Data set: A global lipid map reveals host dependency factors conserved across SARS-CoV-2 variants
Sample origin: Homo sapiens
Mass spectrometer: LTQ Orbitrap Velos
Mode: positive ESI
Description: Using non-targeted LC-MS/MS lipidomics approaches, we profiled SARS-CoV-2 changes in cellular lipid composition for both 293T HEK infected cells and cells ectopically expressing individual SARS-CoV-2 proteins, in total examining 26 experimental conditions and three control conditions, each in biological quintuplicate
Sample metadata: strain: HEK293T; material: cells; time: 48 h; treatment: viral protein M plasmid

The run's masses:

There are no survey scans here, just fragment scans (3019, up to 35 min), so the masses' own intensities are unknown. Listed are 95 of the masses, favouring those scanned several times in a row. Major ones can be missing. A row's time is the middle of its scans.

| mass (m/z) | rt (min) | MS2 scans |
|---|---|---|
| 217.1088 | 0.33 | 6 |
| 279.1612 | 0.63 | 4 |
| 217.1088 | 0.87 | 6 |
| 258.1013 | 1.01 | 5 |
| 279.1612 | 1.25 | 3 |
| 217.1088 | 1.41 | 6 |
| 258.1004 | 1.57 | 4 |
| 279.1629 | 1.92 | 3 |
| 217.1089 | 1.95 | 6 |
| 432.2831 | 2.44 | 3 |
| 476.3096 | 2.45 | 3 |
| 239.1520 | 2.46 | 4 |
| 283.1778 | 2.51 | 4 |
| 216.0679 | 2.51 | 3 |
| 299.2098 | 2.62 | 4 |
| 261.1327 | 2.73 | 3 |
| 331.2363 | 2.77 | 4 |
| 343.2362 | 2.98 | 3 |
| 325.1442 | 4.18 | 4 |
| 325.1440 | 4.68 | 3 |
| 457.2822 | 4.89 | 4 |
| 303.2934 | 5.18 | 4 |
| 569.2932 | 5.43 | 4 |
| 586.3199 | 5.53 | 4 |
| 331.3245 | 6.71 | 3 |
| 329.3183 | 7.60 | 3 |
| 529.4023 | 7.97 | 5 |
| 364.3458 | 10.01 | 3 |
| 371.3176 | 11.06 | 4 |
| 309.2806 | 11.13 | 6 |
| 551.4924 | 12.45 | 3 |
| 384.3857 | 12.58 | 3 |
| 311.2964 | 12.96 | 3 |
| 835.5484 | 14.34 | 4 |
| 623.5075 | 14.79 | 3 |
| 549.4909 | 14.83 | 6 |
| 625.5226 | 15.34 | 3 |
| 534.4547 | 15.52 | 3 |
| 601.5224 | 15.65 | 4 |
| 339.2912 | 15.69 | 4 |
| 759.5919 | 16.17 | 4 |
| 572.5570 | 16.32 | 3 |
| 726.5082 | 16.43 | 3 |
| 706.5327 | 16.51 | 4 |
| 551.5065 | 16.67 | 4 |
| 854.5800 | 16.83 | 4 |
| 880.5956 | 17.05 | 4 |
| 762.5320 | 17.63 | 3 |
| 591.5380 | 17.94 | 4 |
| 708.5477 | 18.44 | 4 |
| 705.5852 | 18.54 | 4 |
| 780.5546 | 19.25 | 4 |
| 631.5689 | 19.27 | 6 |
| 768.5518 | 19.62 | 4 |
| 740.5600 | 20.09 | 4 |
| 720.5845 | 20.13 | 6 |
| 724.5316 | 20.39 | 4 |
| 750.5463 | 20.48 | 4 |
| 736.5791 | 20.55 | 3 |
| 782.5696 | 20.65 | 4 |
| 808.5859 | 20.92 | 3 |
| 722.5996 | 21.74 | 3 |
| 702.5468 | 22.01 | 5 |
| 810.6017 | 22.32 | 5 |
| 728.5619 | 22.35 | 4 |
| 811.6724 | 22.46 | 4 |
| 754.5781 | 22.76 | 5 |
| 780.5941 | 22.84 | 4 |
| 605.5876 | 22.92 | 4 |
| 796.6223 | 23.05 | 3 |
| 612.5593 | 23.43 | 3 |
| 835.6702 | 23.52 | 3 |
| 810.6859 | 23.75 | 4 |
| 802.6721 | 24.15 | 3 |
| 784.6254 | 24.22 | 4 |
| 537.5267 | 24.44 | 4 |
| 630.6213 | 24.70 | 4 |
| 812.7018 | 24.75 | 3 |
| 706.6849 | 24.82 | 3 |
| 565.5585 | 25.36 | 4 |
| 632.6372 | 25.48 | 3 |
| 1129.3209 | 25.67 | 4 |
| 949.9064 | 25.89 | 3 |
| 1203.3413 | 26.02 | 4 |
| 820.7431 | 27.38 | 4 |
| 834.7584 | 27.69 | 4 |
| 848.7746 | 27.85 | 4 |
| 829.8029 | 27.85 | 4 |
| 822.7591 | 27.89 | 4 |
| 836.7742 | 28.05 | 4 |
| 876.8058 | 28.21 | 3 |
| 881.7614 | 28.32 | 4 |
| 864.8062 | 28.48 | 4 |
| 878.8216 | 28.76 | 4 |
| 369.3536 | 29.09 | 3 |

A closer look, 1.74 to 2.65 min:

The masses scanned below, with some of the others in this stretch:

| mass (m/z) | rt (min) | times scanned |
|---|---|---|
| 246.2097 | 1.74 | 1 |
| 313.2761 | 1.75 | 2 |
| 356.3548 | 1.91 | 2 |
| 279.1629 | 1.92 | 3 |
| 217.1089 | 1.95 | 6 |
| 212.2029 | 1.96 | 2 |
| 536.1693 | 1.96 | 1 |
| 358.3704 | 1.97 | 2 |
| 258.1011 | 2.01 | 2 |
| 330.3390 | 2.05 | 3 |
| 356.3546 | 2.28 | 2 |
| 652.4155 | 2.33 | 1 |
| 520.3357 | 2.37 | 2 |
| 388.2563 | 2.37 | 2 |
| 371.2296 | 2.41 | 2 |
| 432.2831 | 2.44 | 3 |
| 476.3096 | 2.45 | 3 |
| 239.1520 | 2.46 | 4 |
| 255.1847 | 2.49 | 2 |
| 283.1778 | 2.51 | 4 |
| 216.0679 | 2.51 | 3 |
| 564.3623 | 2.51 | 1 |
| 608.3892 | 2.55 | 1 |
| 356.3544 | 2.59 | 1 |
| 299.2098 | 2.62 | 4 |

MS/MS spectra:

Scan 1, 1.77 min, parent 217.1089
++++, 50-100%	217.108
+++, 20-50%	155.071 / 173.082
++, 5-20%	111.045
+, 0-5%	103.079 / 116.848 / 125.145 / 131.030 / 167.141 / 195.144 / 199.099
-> Neutral losses: H2O to 199.099. Low-mass fragments fit 173.082 C8H13O4+, 155.071 C8H11O3+, 111.045 C6H7O2+.

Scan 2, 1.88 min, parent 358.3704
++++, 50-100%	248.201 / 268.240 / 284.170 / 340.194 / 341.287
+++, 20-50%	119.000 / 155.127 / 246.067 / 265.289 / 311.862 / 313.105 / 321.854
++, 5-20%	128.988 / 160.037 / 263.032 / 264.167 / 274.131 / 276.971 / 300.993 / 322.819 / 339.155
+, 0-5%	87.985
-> Tentative composition C22H48NO2+. This scan alone may not settle the call. Some main peaks are unassigned, so the spectrum may be mixed.

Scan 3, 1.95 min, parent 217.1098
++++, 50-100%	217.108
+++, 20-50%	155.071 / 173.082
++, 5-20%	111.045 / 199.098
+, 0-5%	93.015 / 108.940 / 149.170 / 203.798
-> Low-mass fragments fit 155.071 C8H11O3+.

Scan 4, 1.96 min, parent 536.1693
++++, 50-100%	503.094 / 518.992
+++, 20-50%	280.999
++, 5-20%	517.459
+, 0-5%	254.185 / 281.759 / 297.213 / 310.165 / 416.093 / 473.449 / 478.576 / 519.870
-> Likely siloxane background ion. This scan alone may not settle the call. Confidence 0.92.

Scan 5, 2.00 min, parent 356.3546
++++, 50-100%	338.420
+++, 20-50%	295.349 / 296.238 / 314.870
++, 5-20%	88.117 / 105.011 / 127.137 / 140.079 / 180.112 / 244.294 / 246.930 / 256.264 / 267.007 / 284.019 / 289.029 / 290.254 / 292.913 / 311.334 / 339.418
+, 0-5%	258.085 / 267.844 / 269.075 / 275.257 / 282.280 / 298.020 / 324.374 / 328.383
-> Tentative composition C22H46NO2+. Some main peaks are unassigned, so the spectrum may be mixed.

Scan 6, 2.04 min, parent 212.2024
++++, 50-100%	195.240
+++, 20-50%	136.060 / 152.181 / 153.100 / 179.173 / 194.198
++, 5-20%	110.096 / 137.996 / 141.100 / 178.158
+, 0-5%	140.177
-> Tentative composition C13H26NO+. This scan alone may not settle the call. Some main peaks are unassigned, so the spectrum may be mixed.

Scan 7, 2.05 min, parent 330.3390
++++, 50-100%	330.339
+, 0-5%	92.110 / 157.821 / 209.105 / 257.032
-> Tentative composition C20H44NO2+. This scan alone may not settle the call.

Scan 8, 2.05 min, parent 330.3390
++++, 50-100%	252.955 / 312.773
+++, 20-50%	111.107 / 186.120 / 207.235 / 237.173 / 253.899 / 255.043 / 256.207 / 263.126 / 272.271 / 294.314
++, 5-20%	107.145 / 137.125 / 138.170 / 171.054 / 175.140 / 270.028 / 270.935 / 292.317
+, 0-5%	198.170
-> Tentative composition C20H44NO2+. This scan alone may not settle the call. Some main peaks are unassigned, so the spectrum may be mixed.

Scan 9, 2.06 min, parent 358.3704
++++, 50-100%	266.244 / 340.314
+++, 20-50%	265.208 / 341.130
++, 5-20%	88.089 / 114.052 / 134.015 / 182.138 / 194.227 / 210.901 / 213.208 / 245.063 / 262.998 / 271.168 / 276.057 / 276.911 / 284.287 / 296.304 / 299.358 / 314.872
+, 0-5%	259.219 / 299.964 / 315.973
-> Tentative composition C22H48NO2+. This scan alone may not settle the call. Some main peaks are unassigned, so the spectrum may be mixed.

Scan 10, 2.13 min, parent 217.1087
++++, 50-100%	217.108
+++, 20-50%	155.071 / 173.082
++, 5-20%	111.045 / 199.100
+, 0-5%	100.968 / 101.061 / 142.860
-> Tentative formulas, best first: C10H17O5+, score 0.78. The first would be C10H16O5 as [M+H]+. Under C10H17O5+: peaks explained: 173.082 C8H13O4+, 155.071 C8H11O3+, 111.045 C6H7O2+, 101.061 C5H9O2+.

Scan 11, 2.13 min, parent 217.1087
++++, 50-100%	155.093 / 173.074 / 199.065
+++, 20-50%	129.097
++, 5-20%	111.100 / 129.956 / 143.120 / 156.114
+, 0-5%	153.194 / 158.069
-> Unknown.

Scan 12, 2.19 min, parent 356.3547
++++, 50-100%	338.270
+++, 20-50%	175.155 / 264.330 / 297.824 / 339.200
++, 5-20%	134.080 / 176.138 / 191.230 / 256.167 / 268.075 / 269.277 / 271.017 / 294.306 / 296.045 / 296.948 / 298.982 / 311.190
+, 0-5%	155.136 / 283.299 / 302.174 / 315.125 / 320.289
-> Tentative composition C22H46NO2+. This scan alone may not settle the call. Some main peaks are unassigned, so the spectrum may be mixed.

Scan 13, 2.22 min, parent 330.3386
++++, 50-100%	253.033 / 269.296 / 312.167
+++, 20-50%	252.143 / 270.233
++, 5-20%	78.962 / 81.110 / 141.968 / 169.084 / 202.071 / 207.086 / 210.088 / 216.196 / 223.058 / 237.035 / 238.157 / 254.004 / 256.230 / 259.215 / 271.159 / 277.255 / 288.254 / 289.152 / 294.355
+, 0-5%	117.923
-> Tentative composition C20H44NO2+. Some main peaks are unassigned, so the spectrum may be mixed.

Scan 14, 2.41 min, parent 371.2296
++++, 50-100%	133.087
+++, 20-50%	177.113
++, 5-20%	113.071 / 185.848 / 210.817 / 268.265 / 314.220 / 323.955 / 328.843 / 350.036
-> Tentative composition C16H35O9+. Confidence 0.74.
Peak formulas, by exact mass:
177.113 C8H17O4+ loss of C8H18O5
133.087 C6H13O3+

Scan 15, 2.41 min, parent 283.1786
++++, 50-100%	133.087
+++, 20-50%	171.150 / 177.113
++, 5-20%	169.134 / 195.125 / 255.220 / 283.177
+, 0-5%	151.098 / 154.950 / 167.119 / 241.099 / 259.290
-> Low-mass fragments fit 171.150 C9H19N2O+, 169.134 C9H17N2O+, 133.087 C6H13O3+.

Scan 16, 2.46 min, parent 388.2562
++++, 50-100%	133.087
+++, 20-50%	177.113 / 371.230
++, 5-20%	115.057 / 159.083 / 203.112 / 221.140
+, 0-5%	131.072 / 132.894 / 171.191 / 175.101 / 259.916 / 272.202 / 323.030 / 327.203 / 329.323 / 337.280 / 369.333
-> [M+NH4]+ of C16H34O9, probably Octaethylene glycol, OCCOCCOCCOCCOCCOCCOCCOCCO. This scan alone may not settle the call. Confidence 0.72.
Peak formulas, by exact mass:
371.230 C16H35O9+ loss of NH3
327.203 C14H31O8+ (*OCCOCCOCCOCCOCCOCCOCCO)
177.113 C8H17O4+ (*CCOCCOCCOCCO)
133.087 C6H13O3+ (*CCOCCOCCO)
131.072 C6H11O3+
Chance of each structure for C16H34O9 [M+NH4]+:
Octaethylene glycol, OCCOCCOCCOCCOCCOCCOCCOCCO: 0.72
none of these: 0.28

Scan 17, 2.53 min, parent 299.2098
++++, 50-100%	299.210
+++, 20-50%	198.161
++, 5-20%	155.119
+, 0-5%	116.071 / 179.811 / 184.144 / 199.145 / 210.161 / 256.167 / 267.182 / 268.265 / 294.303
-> Low-mass fragments fit 155.119 C8H15N2O+. Tentative formulas, best first: C14H27N4O3+, score 0.17.

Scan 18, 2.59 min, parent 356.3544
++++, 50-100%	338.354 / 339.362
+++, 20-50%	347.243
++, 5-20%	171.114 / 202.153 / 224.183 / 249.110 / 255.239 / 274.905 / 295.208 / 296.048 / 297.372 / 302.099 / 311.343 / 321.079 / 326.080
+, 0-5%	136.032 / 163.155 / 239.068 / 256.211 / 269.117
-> Tentative composition C22H46NO2+. Some main peaks are unassigned, so the spectrum may be mixed.

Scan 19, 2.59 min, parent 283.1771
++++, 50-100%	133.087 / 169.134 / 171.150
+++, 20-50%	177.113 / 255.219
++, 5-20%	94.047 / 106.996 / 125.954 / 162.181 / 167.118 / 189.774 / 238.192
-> [M+H]+ of C12H26O7, probably Hexaethylene glycol, OCCOCCOCCOCCOCCOCCO.

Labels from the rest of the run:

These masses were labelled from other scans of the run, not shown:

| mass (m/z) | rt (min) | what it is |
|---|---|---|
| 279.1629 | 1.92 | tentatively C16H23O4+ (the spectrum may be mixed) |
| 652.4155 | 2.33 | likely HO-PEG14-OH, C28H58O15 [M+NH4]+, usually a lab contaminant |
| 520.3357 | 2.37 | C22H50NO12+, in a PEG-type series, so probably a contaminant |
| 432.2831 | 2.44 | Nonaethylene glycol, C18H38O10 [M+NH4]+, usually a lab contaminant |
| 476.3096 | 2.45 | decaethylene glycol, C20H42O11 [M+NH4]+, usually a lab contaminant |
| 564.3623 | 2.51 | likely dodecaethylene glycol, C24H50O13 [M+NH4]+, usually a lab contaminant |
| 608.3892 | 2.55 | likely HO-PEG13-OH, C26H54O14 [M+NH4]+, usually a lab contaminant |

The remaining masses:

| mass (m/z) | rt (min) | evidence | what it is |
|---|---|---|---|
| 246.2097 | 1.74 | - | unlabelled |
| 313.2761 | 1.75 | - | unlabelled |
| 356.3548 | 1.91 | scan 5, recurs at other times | tentatively C22H46NO2+ (the spectrum may be mixed) (perhaps background, or a peak's tail) |
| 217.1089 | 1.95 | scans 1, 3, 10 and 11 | unlabelled |
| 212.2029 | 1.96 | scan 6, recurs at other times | tentatively C13H26NO+ (the spectrum may be mixed) (perhaps background, or a peak's tail) |
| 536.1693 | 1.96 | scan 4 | probably a siloxane background ion |
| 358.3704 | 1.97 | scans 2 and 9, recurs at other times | tentatively C22H48NO2+ (the spectrum may be mixed) (perhaps background, or a peak's tail) |
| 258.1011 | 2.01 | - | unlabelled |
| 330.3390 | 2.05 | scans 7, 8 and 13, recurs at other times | tentatively C20H44NO2+ (perhaps background, or a peak's tail) |
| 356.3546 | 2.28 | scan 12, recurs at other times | tentatively C22H46NO2+ (the spectrum may be mixed) (perhaps background, or a peak's tail) |
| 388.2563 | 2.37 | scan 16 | likely Octaethylene glycol, C16H34O9 [M+NH4]+, usually a lab contaminant |
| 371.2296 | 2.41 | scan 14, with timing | probably [M+H]+ of the molecule that gives 388.2563 (likely Octaethylene glycol), usually a lab contaminant |
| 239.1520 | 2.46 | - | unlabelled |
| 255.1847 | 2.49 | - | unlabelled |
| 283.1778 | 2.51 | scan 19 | likely Hexaethylene glycol, C12H26O7 [M+H]+, usually a lab contaminant |
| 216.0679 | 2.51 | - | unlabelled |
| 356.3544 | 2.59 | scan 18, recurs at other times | tentatively C22H46NO2+ (the spectrum may be mixed) (perhaps background, or a peak's tail) |
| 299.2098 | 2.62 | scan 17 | unlabelled |

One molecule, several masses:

- At 2.37 min, 2 masses probably come from one molecule, likely Octaethylene glycol (C16H34O9), usually a lab contaminant: 388.2563 [M+NH4]+ and 371.2296 [M+H]+.